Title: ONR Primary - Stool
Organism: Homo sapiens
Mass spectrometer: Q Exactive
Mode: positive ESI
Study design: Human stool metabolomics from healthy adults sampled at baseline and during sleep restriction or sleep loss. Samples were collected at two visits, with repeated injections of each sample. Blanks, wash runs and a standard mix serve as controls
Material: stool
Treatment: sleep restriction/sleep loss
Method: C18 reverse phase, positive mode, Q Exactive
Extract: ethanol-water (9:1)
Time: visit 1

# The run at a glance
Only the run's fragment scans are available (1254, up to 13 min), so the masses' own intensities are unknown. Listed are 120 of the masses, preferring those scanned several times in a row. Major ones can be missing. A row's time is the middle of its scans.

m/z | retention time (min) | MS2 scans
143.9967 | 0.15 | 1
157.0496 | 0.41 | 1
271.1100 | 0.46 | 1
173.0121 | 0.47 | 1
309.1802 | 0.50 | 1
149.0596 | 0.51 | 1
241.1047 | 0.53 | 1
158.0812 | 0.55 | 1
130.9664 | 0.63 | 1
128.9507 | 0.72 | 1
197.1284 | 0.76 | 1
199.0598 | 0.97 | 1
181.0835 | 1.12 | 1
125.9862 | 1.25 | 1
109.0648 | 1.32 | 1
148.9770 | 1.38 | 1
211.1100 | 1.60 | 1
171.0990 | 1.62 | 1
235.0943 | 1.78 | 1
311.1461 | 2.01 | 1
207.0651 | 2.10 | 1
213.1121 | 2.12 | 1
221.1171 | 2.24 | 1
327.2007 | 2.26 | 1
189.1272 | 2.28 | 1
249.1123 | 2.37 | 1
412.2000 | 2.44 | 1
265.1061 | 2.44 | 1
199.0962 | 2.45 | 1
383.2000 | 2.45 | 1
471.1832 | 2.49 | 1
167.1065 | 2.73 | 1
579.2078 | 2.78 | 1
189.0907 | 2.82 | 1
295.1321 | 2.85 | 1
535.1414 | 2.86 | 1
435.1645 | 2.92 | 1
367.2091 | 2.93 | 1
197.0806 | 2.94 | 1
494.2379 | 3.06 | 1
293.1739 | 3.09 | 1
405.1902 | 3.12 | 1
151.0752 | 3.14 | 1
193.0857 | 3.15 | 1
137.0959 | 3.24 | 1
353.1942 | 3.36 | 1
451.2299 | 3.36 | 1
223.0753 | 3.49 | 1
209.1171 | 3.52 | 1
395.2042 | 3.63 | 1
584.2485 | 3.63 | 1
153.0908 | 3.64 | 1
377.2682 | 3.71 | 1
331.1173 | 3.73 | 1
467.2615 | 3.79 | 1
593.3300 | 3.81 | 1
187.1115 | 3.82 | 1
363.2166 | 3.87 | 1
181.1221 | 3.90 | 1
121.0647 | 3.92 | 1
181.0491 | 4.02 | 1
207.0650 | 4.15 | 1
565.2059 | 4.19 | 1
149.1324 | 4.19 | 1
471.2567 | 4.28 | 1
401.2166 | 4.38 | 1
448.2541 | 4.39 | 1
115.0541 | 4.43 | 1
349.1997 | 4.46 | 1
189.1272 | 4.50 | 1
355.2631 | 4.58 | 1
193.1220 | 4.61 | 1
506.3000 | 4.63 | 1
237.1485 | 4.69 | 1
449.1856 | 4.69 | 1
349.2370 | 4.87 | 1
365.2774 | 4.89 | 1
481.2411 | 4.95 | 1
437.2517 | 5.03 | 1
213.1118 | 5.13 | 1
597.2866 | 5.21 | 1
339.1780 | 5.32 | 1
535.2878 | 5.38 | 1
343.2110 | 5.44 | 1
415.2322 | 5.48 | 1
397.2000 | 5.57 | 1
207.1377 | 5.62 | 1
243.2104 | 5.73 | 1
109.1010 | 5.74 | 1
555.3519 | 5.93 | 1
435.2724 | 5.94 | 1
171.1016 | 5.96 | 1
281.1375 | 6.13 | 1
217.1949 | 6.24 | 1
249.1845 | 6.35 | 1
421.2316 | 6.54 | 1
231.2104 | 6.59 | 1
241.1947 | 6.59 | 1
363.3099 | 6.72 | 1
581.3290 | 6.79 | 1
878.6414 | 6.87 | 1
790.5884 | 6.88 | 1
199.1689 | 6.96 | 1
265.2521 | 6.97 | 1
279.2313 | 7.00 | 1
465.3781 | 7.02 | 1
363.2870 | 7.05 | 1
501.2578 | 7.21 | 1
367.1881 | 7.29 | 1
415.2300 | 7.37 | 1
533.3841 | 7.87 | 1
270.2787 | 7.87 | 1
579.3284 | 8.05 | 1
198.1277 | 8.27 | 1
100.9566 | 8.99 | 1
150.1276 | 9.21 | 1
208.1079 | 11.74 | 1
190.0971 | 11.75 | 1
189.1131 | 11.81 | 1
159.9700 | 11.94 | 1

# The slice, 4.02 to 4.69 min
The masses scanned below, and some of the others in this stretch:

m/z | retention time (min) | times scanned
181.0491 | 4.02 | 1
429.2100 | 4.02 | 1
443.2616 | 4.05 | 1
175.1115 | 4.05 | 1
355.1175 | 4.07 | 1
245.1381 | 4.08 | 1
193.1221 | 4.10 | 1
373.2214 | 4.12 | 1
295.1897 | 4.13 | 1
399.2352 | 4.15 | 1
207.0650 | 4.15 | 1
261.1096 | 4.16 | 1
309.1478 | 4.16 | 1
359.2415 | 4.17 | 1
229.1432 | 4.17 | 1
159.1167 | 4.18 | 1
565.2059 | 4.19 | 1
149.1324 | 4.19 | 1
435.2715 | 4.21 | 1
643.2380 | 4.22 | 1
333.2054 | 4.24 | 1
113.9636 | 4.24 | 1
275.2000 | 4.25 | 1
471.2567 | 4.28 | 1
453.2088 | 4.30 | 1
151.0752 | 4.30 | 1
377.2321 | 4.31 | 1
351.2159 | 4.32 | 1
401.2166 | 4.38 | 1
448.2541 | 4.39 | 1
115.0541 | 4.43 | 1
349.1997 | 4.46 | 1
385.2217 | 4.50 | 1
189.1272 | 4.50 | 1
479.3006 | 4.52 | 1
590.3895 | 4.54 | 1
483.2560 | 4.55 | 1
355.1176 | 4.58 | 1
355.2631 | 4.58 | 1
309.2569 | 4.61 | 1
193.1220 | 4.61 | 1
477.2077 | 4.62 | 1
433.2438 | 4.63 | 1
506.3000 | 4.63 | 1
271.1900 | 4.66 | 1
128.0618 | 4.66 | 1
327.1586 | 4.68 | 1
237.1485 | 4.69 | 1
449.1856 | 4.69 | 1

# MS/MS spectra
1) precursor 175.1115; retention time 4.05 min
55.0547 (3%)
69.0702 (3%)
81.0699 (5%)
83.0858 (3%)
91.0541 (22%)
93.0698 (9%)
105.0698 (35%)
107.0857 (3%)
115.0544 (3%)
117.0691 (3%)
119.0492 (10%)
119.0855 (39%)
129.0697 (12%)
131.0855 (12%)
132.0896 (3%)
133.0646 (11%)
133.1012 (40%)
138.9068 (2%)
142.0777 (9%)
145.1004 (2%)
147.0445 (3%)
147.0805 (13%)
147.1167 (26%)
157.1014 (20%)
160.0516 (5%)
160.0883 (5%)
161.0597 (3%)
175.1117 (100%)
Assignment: The ion is C12H15O+. Estimated probability 1.00.
Fragment ions: m/z 175.1117 precursor; m/z 160.0883 C11H12O+•; m/z 157.1014 C12H13+ (loss of H2O); m/z 147.1167 C11H15+ (loss of CO); m/z 147.0805 C10H11O+ (loss of C2H4); m/z 145.1004 C11H13+ (loss of CH2O); m/z 142.0777 C11H10+•; m/z 133.1012 C10H13+ (loss of C2H2O); m/z 133.0646 C9H9O+ (loss of C3H6); m/z 131.0855 C10H11+ (loss of C2H4O); m/z 129.0697 C10H9+ (loss of C2H6O); m/z 119.0855 C9H11+ (loss of C3H4O); m/z 119.0492 C8H7O+ (loss of C4H8); m/z 117.0691 C9H9+ (loss of C3H6O); m/z 115.0544 C9H7+ (loss of C3H8O); m/z 107.0857 C8H11+ (loss of C4H4O); m/z 105.0698 C8H9+ (loss of C4H6O); m/z 93.0698 C7H9+ (loss of C5H6O); m/z 91.0541 C7H7+ (loss of C5H8O); m/z 83.0858 C6H11+ (loss of C6H4O); m/z 81.0699 C6H9+ (loss of C6H6O); m/z 69.0702 C5H9+ (loss of C7H6O); m/z 55.0547 C4H7+ (loss of C8H8O)

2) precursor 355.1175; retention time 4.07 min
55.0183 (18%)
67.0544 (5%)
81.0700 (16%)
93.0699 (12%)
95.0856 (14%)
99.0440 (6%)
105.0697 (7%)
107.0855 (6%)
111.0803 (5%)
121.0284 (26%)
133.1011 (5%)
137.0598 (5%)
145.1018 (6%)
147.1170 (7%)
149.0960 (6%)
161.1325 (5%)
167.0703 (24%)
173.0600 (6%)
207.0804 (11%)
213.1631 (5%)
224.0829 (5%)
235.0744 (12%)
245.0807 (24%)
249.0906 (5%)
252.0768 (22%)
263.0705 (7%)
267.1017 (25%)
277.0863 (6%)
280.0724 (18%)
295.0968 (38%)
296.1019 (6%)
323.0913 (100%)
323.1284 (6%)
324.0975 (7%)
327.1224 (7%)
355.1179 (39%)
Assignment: C20H19O6+; most likely C20H18O6 as [M+H]+. No structure assigned. Estimated probability 0.75.
Fragment ions: m/z 355.1179 precursor; m/z 327.1224 C19H19O5+ (loss of CO); m/z 323.0913 C19H15O5+ (loss of CH4O); m/z 295.0968 C18H15O4+ (loss of C2H4O2); m/z 280.0724 C17H12O4+•; m/z 277.0863 C18H13O3+ (loss of C2H6O3); m/z 267.1017 C17H15O3+ (loss of C3H4O3); m/z 263.0705 C17H11O3+ (loss of C3H8O3); m/z 249.0906 C17H13O2+ (loss of C3H6O4); m/z 245.0807 C14H13O4+ (loss of C6H6O2); m/z 235.0744 C16H11O2+ (loss of C4H8O4); m/z 207.0804 C15H11O+ (loss of C5H8O5); m/z 173.0600 C11H9O2+ (loss of C9H10O4); m/z 167.0703 C9H11O3+ (loss of C11H8O3); m/z 149.0960 C10H13O+; m/z 145.1018 C11H13+; m/z 137.0598 C8H9O2+; m/z 133.1011 C10H13+; m/z 121.0284 C7H5O2+; m/z 111.0803 C7H11O+; m/z 107.0855 C8H11+; m/z 105.0697 C8H9+; m/z 99.0440 C5H7O2+; m/z 95.0856 C7H11+; m/z 93.0699 C7H9+; m/z 81.0700 C6H9+; m/z 67.0544 C5H7+; m/z 55.0183 C3H3O+

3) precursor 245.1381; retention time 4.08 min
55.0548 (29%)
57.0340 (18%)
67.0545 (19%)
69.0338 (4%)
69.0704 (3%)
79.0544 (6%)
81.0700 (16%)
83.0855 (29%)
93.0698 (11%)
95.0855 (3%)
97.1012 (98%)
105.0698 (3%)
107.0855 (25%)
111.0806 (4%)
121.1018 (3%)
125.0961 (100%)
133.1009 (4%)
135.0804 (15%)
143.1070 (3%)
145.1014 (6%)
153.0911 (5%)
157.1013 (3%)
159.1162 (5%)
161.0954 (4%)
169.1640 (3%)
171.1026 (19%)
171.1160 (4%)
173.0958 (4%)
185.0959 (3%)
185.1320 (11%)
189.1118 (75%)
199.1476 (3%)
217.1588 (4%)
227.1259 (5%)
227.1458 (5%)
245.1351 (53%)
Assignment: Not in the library, but it fragments like Diethyl 2-methyl-3-oxosuccinate (CCOC(=O)C(=O)C(C)C(=O)OCC) offset by +42.0470 = +C3H6. Ion C12H21O5+, neutral C12H20O5. The link is tentative.
Fragment ions: m/z 189.1118 C9H17O4+ (loss of C3H4O); m/z 161.0954 C11H13O+; m/z 153.0911 C9H13O2+ (loss of C3H8O3); m/z 135.0804 C9H11O+; m/z 125.0961 C8H13O+ (loss of C4H8O4); m/z 121.1018 C9H13+ (loss of C3H8O5); m/z 111.0806 C7H11O+ (loss of C5H10O4); m/z 107.0855 C8H11+ (loss of C4H10O5); m/z 97.1012 C7H13+ (loss of C5H8O5); m/z 93.0698 C7H9+ (loss of C5H12O5); m/z 83.0855 C6H11+ (loss of C6H10O5); m/z 81.0700 C6H9+ (loss of C6H12O5); m/z 79.0544 C6H7+ (loss of C6H14O5); m/z 69.0704 C5H9+ (loss of C7H12O5); m/z 69.0338 C4H5O+ (loss of C8H16O4); m/z 67.0545 C5H7+ (loss of C7H14O5); m/z 57.0340 C3H5O+ (loss of C9H16O4); m/z 55.0548 C4H7+ (loss of C8H14O5)

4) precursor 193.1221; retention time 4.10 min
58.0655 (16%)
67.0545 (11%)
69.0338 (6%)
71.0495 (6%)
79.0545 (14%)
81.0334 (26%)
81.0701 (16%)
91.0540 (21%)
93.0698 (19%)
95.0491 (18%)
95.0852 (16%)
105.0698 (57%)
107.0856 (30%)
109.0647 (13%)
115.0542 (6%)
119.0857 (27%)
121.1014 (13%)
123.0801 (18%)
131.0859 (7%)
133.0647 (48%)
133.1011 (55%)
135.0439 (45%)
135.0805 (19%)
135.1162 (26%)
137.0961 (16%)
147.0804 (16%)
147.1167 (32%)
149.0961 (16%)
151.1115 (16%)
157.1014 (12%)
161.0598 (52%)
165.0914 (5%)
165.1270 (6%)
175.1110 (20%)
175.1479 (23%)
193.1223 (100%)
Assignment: The ion is C12H17O2+. Estimated probability 1.00.
Fragment ions: m/z 193.1223 precursor; m/z 175.1110 C12H15O+ (loss of H2O); m/z 165.1270 C11H17O+ (loss of CO); m/z 165.0914 C10H13O2+ (loss of C2H4); m/z 157.1014 C12H13+ (loss of 2 H2O); m/z 151.1115 C10H15O+ (loss of C2H2O); m/z 149.0961 C10H13O+ (loss of C2H4O); m/z 147.1167 C11H15+ (loss of CH2O2); m/z 147.0804 C10H11O+ (loss of C2H6O); m/z 137.0961 C9H13O+ (loss of C3H4O); m/z 135.1162 C10H15+ (loss of C2H2O2); m/z 135.0805 C9H11O+ (loss of C3H6O); m/z 135.0439 C8H7O2+ (loss of C4H10); m/z 133.1011 C10H13+ (loss of C2H4O2); m/z 133.0647 C9H9O+ (loss of C3H8O); m/z 131.0859 C10H11+ (loss of C2H6O2); m/z 123.0801 C8H11O+ (loss of C4H6O); m/z 121.1014 C9H13+ (loss of C3H4O2); m/z 119.0857 C9H11+ (loss of C3H6O2); m/z 115.0542 C9H7+; m/z 109.0647 C7H9O+ (loss of C5H8O); m/z 107.0856 C8H11+ (loss of C4H6O2); m/z 105.0698 C8H9+ (loss of C4H8O2); m/z 95.0852 C7H11+ (loss of C5H6O2); m/z 95.0491 C6H7O+ (loss of C6H10O); m/z 93.0698 C7H9+ (loss of C5H8O2); m/z 91.0540 C7H7+ (loss of C5H10O2); m/z 81.0701 C6H9+ (loss of C6H8O2); m/z 81.0334 C5H5O+ (loss of C7H12O); m/z 79.0545 C6H7+ (loss of C6H10O2); m/z 71.0495 C4H7O+ (loss of C8H10O); m/z 69.0338 C4H5O+ (loss of C8H12O); m/z 67.0545 C5H7+ (loss of C7H10O2)

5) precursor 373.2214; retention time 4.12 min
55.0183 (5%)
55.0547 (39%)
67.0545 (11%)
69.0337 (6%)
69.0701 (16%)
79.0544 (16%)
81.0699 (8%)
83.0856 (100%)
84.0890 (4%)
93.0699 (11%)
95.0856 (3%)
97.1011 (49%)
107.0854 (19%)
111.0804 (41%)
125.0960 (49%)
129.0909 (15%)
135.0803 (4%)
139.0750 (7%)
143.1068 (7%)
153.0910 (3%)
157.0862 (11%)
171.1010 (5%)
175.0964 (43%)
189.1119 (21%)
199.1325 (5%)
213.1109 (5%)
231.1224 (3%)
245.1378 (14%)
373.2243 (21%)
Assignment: Best ion formula, uncertain: C19H33O7+. Estimated probability 0.88.
Fragment ions: m/z 373.2243 precursor; m/z 245.1378 C12H21O5+ (loss of C7H12O2); m/z 199.1325 C11H19O3+ (loss of C8H14O4); m/z 189.1119 C9H17O4+ (loss of C10H16O3); m/z 175.0964 C8H15O4+ (loss of C11H18O3); m/z 171.1010 C9H15O3+; m/z 157.0862 C8H13O3+; m/z 143.1068 C8H15O2+; m/z 139.0750 C8H11O2+; m/z 129.0909 C7H13O2+; m/z 125.0960 C8H13O+; m/z 111.0804 C7H11O+; m/z 107.0854 C8H11+; m/z 97.1011 C7H13+; m/z 93.0699 C7H9+; m/z 83.0856 C6H11+; m/z 81.0699 C6H9+; m/z 79.0544 C6H7+; m/z 69.0701 C5H9+; m/z 69.0337 C4H5O+; m/z 67.0545 C5H7+; m/z 55.0547 C4H7+; m/z 55.0183 C3H3O+

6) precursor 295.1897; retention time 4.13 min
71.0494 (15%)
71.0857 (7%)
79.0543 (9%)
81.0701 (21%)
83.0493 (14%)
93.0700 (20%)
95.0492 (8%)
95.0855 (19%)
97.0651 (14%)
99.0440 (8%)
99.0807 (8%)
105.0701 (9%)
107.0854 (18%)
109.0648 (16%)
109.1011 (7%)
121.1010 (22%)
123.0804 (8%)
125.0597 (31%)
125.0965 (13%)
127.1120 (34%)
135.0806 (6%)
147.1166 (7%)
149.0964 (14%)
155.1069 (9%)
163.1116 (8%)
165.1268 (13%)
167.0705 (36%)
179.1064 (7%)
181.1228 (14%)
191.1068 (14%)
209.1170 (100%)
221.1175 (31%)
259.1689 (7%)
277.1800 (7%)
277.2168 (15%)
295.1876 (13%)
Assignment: C17H27O4+; most likely C17H26O4 as [M+H]+. No structure assigned. Estimated probability 0.84.
Fragment ions: m/z 295.1876 precursor; m/z 277.1800 C17H25O3+ (loss of H2O); m/z 259.1689 C17H23O2+ (loss of 2 H2O); m/z 221.1175 C13H17O3+ (loss of C4H10O); m/z 209.1170 C12H17O3+ (loss of C5H10O); m/z 191.1068 C12H15O2+ (loss of C5H12O2); m/z 181.1228 C11H17O2+ (loss of C6H10O2); m/z 179.1064 C11H15O2+ (loss of C6H12O2); m/z 167.0705 C9H11O3+ (loss of C8H16O); m/z 165.1268 C11H17O+ (loss of C6H10O3); m/z 163.1116 C11H15O+ (loss of C6H12O3); m/z 155.1069 C9H15O2+ (loss of C8H12O2); m/z 149.0964 C10H13O+ (loss of C7H14O3); m/z 147.1166 C11H15+ (loss of C6H12O4); m/z 135.0806 C9H11O+ (loss of C8H16O3); m/z 127.1120 C8H15O+ (loss of C9H12O3); m/z 125.0965 C8H13O+ (loss of C9H14O3); m/z 125.0597 C7H9O2+ (loss of C10H18O2); m/z 123.0804 C8H11O+ (loss of C9H16O3); m/z 121.1010 C9H13+ (loss of C8H14O4); m/z 109.1011 C8H13+ (loss of C9H14O4); m/z 109.0648 C7H9O+ (loss of C10H18O3); m/z 107.0854 C8H11+ (loss of C9H16O4); m/z 105.0701 C8H9+ (loss of C9H18O4); m/z 99.0807 C6H11O+ (loss of C11H16O3); m/z 99.0440 C5H7O2+ (loss of C12H20O2); m/z 97.0651 C6H9O+ (loss of C11H18O3); m/z 95.0855 C7H11+; m/z 95.0492 C6H7O+; m/z 93.0700 C7H9+; m/z 83.0493 C5H7O+; m/z 81.0701 C6H9+; m/z 79.0543 C6H7+; m/z 71.0857 C5H11+; m/z 71.0494 C4H7O+

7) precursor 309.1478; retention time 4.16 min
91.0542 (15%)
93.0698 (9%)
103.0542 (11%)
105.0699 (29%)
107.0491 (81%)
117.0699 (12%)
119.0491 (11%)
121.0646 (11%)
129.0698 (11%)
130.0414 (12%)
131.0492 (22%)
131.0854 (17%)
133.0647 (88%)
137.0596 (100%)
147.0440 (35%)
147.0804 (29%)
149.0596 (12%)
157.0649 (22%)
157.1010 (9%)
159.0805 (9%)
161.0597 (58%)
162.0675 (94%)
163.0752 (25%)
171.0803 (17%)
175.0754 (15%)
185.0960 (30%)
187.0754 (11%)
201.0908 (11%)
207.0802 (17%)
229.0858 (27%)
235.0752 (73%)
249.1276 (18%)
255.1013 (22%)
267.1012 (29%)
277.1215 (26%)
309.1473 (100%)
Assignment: The ion is C20H21O3+. Estimated probability 0.98.
Fragment ions: m/z 309.1473 precursor; m/z 277.1215 C19H17O2+ (loss of CH4O); m/z 267.1012 C17H15O3+ (loss of C3H6); m/z 255.1013 C16H15O3+ (loss of C4H6); m/z 249.1276 C18H17O+ (loss of C2H4O2); m/z 235.0752 C16H11O2+ (loss of C4H10O); m/z 229.0858 C14H13O3+ (loss of C6H8); m/z 207.0802 C15H11O+ (loss of C5H10O2); m/z 201.0908 C13H13O2+ (loss of C7H8O); m/z 187.0754 C12H11O2+ (loss of C8H10O); m/z 185.0960 C13H13O+ (loss of C7H8O2); m/z 175.0754 C11H11O2+ (loss of C9H10O); m/z 171.0803 C12H11O+ (loss of C8H10O2); m/z 163.0752 C10H11O2+ (loss of C10H10O); m/z 162.0675 C10H10O2+•; m/z 161.0597 C10H9O2+ (loss of C10H12O); m/z 159.0805 C11H11O+ (loss of C9H10O2); m/z 157.1010 C12H13+ (loss of C8H8O3); m/z 157.0649 C11H9O+ (loss of C9H12O2); m/z 149.0596 C9H9O2+ (loss of C11H12O); m/z 147.0804 C10H11O+ (loss of C10H10O2); m/z 147.0440 C9H7O2+ (loss of C11H14O); m/z 137.0596 C8H9O2+ (loss of C12H12O); m/z 133.0647 C9H9O+ (loss of C11H12O2); m/z 131.0854 C10H11+ (loss of C10H10O3); m/z 131.0492 C9H7O+ (loss of C11H14O2); m/z 130.0414 C9H6O+•; m/z 129.0698 C10H9+ (loss of C10H12O3); m/z 121.0646 C8H9O+ (loss of C12H12O2); m/z 119.0491 C8H7O+ (loss of C12H14O2); m/z 117.0699 C9H9+ (loss of C11H12O3); m/z 107.0491 C7H7O+; m/z 105.0699 C8H9+; m/z 103.0542 C8H7+; m/z 93.0698 C7H9+; m/z 91.0542 C7H7+

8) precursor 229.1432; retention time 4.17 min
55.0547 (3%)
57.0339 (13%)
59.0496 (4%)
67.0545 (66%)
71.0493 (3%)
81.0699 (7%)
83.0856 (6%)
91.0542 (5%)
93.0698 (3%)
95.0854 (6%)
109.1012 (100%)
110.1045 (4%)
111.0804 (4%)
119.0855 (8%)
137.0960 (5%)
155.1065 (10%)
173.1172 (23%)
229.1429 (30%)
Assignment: C12H21O4+; most likely C12H20O4 as [M+H]+. No structure assigned. Estimated probability 0.96.
Fragment ions: m/z 229.1429 precursor; m/z 173.1172 C9H17O3+ (loss of C3H4O); m/z 155.1065 C9H15O2+ (loss of C3H6O2); m/z 137.0960 C9H13O+ (loss of C3H8O3); m/z 119.0855 C9H11+; m/z 111.0804 C7H11O+ (loss of C5H10O3); m/z 109.1012 C8H13+ (loss of C4H8O4); m/z 95.0854 C7H11+ (loss of C5H10O4); m/z 91.0542 C7H7+; m/z 83.0856 C6H11+ (loss of C6H10O4); m/z 81.0699 C6H9+ (loss of C6H12O4); m/z 67.0545 C5H7+ (loss of C7H14O4); m/z 59.0496 C3H7O+ (loss of C9H14O3); m/z 57.0339 C3H5O+ (loss of C9H16O3)

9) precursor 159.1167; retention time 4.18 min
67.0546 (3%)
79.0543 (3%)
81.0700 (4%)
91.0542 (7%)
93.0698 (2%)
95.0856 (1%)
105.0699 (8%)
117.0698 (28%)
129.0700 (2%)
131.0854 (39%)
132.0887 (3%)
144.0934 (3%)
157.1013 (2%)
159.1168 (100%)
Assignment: The ion is C12H15+. Estimated probability 1.00.
Fragment ions: m/z 159.1168 precursor; m/z 131.0854 C10H11+ (loss of C2H4); m/z 129.0700 C10H9+ (loss of C2H6); m/z 117.0698 C9H9+ (loss of C3H6); m/z 105.0699 C8H9+ (loss of C4H6); m/z 93.0698 C7H9+ (loss of C5H6); m/z 91.0542 C7H7+ (loss of C5H8); m/z 81.0700 C6H9+ (loss of C6H6); m/z 79.0543 C6H7+ (loss of C6H8); m/z 67.0546 C5H7+ (loss of C7H8)

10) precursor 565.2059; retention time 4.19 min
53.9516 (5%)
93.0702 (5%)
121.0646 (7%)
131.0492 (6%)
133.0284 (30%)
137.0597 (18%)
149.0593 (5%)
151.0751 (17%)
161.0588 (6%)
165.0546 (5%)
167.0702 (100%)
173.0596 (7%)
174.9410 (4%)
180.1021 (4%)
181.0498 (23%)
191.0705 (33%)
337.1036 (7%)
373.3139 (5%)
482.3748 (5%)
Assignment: The ion is C31H33O10+. Estimated probability 0.93.
Fragment ions: m/z 191.0705 C11H11O3+; m/z 181.0498 C9H9O4+; m/z 173.0596 C11H9O2+; m/z 167.0702 C9H11O3+; m/z 165.0546 C9H9O3+; m/z 161.0588 C10H9O2+; m/z 151.0751 C9H11O2+; m/z 149.0593 C9H9O2+; m/z 137.0597 C8H9O2+; m/z 133.0284 C8H5O2+; m/z 131.0492 C9H7O+; m/z 121.0646 C8H9O+; m/z 93.0702 C7H9+

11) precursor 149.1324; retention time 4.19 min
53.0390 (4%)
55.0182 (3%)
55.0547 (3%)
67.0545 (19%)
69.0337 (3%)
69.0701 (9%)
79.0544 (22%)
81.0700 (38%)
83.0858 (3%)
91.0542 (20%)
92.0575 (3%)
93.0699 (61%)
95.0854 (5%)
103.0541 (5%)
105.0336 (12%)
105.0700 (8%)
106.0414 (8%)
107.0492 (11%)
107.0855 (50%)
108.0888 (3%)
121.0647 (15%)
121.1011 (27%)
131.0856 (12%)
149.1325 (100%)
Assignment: The ion is C11H17+. Estimated probability 1.00.
Fragment ions: m/z 149.1325 precursor; m/z 121.1011 C9H13+ (loss of C2H4); m/z 107.0855 C8H11+ (loss of C3H6); m/z 105.0700 C8H9+ (loss of C3H8); m/z 95.0854 C7H11+ (loss of C4H6); m/z 93.0699 C7H9+ (loss of C4H8); m/z 91.0542 C7H7+ (loss of C4H10); m/z 83.0858 C6H11+ (loss of C5H6); m/z 81.0700 C6H9+ (loss of C5H8); m/z 79.0544 C6H7+ (loss of C5H10); m/z 69.0701 C5H9+ (loss of C6H8); m/z 67.0545 C5H7+ (loss of C6H10); m/z 55.0547 C4H7+ (loss of C7H10); m/z 53.0390 C4H5+ (loss of C7H12)

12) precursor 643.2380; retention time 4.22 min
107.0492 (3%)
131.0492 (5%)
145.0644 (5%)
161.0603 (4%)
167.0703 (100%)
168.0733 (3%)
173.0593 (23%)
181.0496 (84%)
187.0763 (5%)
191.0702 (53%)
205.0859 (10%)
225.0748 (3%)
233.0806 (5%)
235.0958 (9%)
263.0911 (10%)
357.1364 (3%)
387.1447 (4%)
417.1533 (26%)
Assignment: C33H39O13+; most likely C33H38O13 as [M+H]+. No structure assigned. Estimated probability 0.88. Likely class: Furanoid lignans.
Fragment ions: m/z 417.1533 C22H25O8+; m/z 387.1447 C21H23O7+; m/z 263.0911 C14H15O5+; m/z 235.0958 C13H15O4+; m/z 233.0806 C13H13O4+; m/z 205.0859 C12H13O3+; m/z 191.0702 C11H11O3+; m/z 181.0496 C9H9O4+; m/z 173.0593 C11H9O2+; m/z 167.0703 C9H11O3+; m/z 161.0603 C10H9O2+; m/z 145.0644 C10H9O+; m/z 131.0492 C9H7O+

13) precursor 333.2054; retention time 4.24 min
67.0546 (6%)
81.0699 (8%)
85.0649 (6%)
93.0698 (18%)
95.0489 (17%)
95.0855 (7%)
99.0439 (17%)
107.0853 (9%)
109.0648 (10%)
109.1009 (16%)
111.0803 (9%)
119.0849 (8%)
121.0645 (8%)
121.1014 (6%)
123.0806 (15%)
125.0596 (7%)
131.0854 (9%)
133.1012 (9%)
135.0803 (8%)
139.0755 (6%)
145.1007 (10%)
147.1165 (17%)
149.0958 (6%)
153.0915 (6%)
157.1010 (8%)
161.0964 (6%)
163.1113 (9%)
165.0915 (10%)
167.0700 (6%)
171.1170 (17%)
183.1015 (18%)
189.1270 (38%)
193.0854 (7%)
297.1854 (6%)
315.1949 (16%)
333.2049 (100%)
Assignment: The ion is C20H29O4+. Estimated probability 1.00.
Fragment ions: m/z 333.2049 precursor; m/z 315.1949 C20H27O3+ (loss of H2O); m/z 297.1854 C20H25O2+ (loss of 2 H2O); m/z 193.0854 C11H13O3+ (loss of C9H16O); m/z 189.1270 C13H17O+ (loss of C7H12O3); m/z 183.1015 C10H15O3+ (loss of C10H14O); m/z 171.1170 C13H15+ (loss of C7H14O4); m/z 167.0700 C9H11O3+ (loss of C11H18O); m/z 165.0915 C10H13O2+ (loss of C10H16O2); m/z 163.1113 C11H15O+ (loss of C9H14O3); m/z 161.0964 C11H13O+ (loss of C9H16O3); m/z 157.1010 C12H13+ (loss of C8H16O4); m/z 153.0915 C9H13O2+ (loss of C11H16O2); m/z 149.0958 C10H13O+ (loss of C10H16O3); m/z 147.1165 C11H15+ (loss of C9H14O4); m/z 145.1007 C11H13+ (loss of C9H16O4); m/z 139.0755 C8H11O2+ (loss of C12H18O2); m/z 135.0803 C9H11O+ (loss of C11H18O3); m/z 133.1012 C10H13+; m/z 131.0854 C10H11+; m/z 125.0596 C7H9O2+; m/z 123.0806 C8H11O+; m/z 121.1014 C9H13+; m/z 121.0645 C8H9O+; m/z 119.0849 C9H11+; m/z 111.0803 C7H11O+; m/z 109.1009 C8H13+; m/z 109.0648 C7H9O+; m/z 107.0853 C8H11+; m/z 99.0439 C5H7O2+; m/z 95.0855 C7H11+; m/z 95.0489 C6H7O+; m/z 93.0698 C7H9+; m/z 85.0649 C5H9O+; m/z 81.0699 C6H9+; m/z 67.0546 C5H7+

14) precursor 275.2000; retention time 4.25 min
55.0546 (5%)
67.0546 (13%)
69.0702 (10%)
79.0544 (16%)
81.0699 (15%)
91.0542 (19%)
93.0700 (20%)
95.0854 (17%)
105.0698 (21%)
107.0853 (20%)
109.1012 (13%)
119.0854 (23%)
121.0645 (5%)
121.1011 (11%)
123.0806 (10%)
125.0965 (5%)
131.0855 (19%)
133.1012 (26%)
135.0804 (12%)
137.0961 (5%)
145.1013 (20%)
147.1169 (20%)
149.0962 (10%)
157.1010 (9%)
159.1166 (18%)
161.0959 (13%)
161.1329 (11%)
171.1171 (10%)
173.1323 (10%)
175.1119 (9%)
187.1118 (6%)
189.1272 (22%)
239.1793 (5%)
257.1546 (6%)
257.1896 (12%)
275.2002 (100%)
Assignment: The ion is C18H27O2+. Estimated probability 1.00. Likely class: Fatty Acyls.
Fragment ions: m/z 275.2002 precursor; m/z 257.1896 C18H25O+ (loss of H2O); m/z 239.1793 C18H23+ (loss of 2 H2O); m/z 189.1272 C13H17O+ (loss of C5H10O); m/z 187.1118 C13H15O+ (loss of C5H12O); m/z 175.1119 C12H15O+ (loss of C6H12O); m/z 173.1323 C13H17+ (loss of C5H10O2); m/z 171.1171 C13H15+ (loss of C5H12O2); m/z 161.1329 C12H17+ (loss of C6H10O2); m/z 161.0959 C11H13O+ (loss of C7H14O); m/z 159.1166 C12H15+ (loss of C6H12O2); m/z 157.1010 C12H13+ (loss of C6H14O2); m/z 149.0962 C10H13O+ (loss of C8H14O); m/z 147.1169 C11H15+ (loss of C7H12O2); m/z 145.1013 C11H13+ (loss of C7H14O2); m/z 137.0961 C9H13O+ (loss of C9H14O); m/z 135.0804 C9H11O+ (loss of C9H16O); m/z 133.1012 C10H13+ (loss of C8H14O2); m/z 131.0855 C10H11+ (loss of C8H16O2); m/z 125.0965 C8H13O+ (loss of C10H14O); m/z 123.0806 C8H11O+ (loss of C10H16O); m/z 121.1011 C9H13+ (loss of C9H14O2); m/z 121.0645 C8H9O+ (loss of C10H18O); m/z 119.0854 C9H11+ (loss of C9H16O2); m/z 109.1012 C8H13+ (loss of C10H14O2); m/z 107.0853 C8H11+ (loss of C10H16O2); m/z 105.0698 C8H9+ (loss of C10H18O2); m/z 95.0854 C7H11+ (loss of C11H16O2); m/z 93.0700 C7H9+ (loss of C11H18O2); m/z 91.0542 C7H7+ (loss of C11H20O2); m/z 81.0699 C6H9+ (loss of C12H18O2); m/z 79.0544 C6H7+ (loss of C12H20O2); m/z 69.0702 C5H9+; m/z 67.0546 C5H7+; m/z 55.0546 C4H7+

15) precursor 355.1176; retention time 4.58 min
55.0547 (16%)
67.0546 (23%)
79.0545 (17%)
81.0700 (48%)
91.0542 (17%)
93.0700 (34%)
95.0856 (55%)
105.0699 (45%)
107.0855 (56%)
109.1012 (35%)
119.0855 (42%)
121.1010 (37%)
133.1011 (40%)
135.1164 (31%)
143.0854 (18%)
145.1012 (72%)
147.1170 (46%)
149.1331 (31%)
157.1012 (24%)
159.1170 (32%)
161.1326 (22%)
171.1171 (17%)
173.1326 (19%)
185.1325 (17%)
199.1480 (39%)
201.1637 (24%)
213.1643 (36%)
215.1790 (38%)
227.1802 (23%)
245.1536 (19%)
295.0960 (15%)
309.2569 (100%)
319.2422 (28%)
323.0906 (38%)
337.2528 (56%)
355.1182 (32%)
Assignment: Mass differences fit CH4O to 323.0906, C2H4O2 to 295.0960. Fragments with one fitting formula: 171.1171 C13H15+, 159.1170 C12H15+, 157.1012 C12H13+, 147.1170 C11H15+, 145.1012 C11H13+, 143.0854 C11H11+, 135.1164 C10H15+, 133.1011 C10H13+, 121.1010 C9H13+, 119.0855 C9H11+, 109.1012 C8H13+, 107.0855 C8H11+, 105.0699 C8H9+, 95.0856 C7H11+, 93.0700 C7H9+, 91.0542 C7H7+, 81.0700 C6H9+, 79.0545 C6H7+, 67.0546 C5H7+, 55.0547 C4H7+. No formula scored well. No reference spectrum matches.

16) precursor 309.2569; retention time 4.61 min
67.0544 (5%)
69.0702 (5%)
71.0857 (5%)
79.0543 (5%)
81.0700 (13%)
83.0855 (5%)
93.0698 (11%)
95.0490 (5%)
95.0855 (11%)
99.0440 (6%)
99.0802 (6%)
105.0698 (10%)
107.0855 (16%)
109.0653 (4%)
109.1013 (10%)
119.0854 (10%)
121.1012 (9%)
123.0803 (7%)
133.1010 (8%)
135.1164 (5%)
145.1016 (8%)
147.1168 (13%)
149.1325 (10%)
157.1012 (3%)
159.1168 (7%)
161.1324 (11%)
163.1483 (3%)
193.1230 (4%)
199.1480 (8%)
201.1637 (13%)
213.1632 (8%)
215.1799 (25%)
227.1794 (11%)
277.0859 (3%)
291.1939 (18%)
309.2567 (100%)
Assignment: Best ion formula, uncertain: C23H33+. Estimated probability 0.78.
Fragment ions: m/z 309.2567 precursor; m/z 227.1794 C17H23+ (loss of C6H10); m/z 215.1799 C16H23+ (loss of C7H10); m/z 213.1632 C16H21+ (loss of C7H12); m/z 201.1637 C15H21+ (loss of C8H12); m/z 199.1480 C15H19+ (loss of C8H14); m/z 163.1483 C12H19+ (loss of C11H14); m/z 161.1324 C12H17+ (loss of C11H16); m/z 159.1168 C12H15+ (loss of C11H18); m/z 157.1012 C12H13+ (loss of C11H20); m/z 149.1325 C11H17+ (loss of C12H16); m/z 147.1168 C11H15+ (loss of C12H18); m/z 145.1016 C11H13+ (loss of C12H20); m/z 135.1164 C10H15+ (loss of C13H18); m/z 133.1010 C10H13+ (loss of C13H20); m/z 121.1012 C9H13+ (loss of C14H20); m/z 119.0854 C9H11+ (loss of C14H22); m/z 109.1013 C8H13+; m/z 107.0855 C8H11+; m/z 105.0698 C8H9+; m/z 95.0855 C7H11+; m/z 93.0698 C7H9+; m/z 83.0855 C6H11+; m/z 81.0700 C6H9+; m/z 79.0543 C6H7+; m/z 71.0857 C5H11+; m/z 69.0702 C5H9+; m/z 67.0544 C5H7+

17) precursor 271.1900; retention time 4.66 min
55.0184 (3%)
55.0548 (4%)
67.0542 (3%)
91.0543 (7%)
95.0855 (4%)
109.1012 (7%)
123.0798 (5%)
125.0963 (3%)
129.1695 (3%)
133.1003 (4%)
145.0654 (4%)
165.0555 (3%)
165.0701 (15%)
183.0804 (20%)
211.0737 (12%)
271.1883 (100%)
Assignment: Fragments with one fitting formula: 125.0963 C8H13O+, 109.1012 C8H13+, 95.0855 C7H11+, 67.0542 C5H7+, 55.0548 C4H7+, 55.0184 C3H3O+. No formula scored well. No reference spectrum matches.

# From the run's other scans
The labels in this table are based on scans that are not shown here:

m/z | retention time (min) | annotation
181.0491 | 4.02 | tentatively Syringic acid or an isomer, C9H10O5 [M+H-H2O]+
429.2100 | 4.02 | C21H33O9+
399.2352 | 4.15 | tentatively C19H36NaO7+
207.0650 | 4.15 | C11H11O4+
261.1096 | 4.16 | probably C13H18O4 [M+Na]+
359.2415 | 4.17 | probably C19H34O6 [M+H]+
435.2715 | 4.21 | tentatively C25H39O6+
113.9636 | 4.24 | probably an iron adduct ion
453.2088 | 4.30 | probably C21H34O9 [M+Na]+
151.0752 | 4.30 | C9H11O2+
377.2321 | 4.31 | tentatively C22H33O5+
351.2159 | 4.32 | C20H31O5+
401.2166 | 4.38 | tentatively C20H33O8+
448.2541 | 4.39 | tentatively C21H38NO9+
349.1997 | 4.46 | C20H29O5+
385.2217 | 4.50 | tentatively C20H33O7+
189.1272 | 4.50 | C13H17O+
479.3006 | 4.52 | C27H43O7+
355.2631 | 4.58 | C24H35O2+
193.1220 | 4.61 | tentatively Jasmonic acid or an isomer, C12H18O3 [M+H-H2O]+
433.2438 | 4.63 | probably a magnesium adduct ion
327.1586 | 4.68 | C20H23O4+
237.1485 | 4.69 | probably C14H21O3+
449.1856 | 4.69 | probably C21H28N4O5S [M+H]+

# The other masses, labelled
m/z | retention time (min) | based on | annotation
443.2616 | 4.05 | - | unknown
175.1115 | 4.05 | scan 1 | C12H15O+
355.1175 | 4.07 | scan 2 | probably C20H18O6 [M+H]+
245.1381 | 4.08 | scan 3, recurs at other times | C12H21O5+ (perhaps background, or a peak's tail)
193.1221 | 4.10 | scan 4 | C12H17O2+
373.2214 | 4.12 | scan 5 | tentatively C19H33O7+
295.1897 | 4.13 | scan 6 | probably C17H26O4 [M+H]+
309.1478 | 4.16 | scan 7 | C20H21O3+
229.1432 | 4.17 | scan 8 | probably C12H20O4 [M+H]+
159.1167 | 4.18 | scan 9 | C12H15+
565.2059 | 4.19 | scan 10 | C31H33O10+
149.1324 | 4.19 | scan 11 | C11H17+
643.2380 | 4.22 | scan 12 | probably C33H38O13 [M+H]+
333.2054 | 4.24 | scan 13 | C20H29O4+
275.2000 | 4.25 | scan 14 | C18H27O2+
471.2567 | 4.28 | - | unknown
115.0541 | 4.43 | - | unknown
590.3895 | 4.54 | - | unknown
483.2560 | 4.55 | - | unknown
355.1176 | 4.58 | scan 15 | unknown
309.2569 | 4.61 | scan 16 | tentatively C23H33+
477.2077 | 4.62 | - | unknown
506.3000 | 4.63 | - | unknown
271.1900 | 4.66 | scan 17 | unknown
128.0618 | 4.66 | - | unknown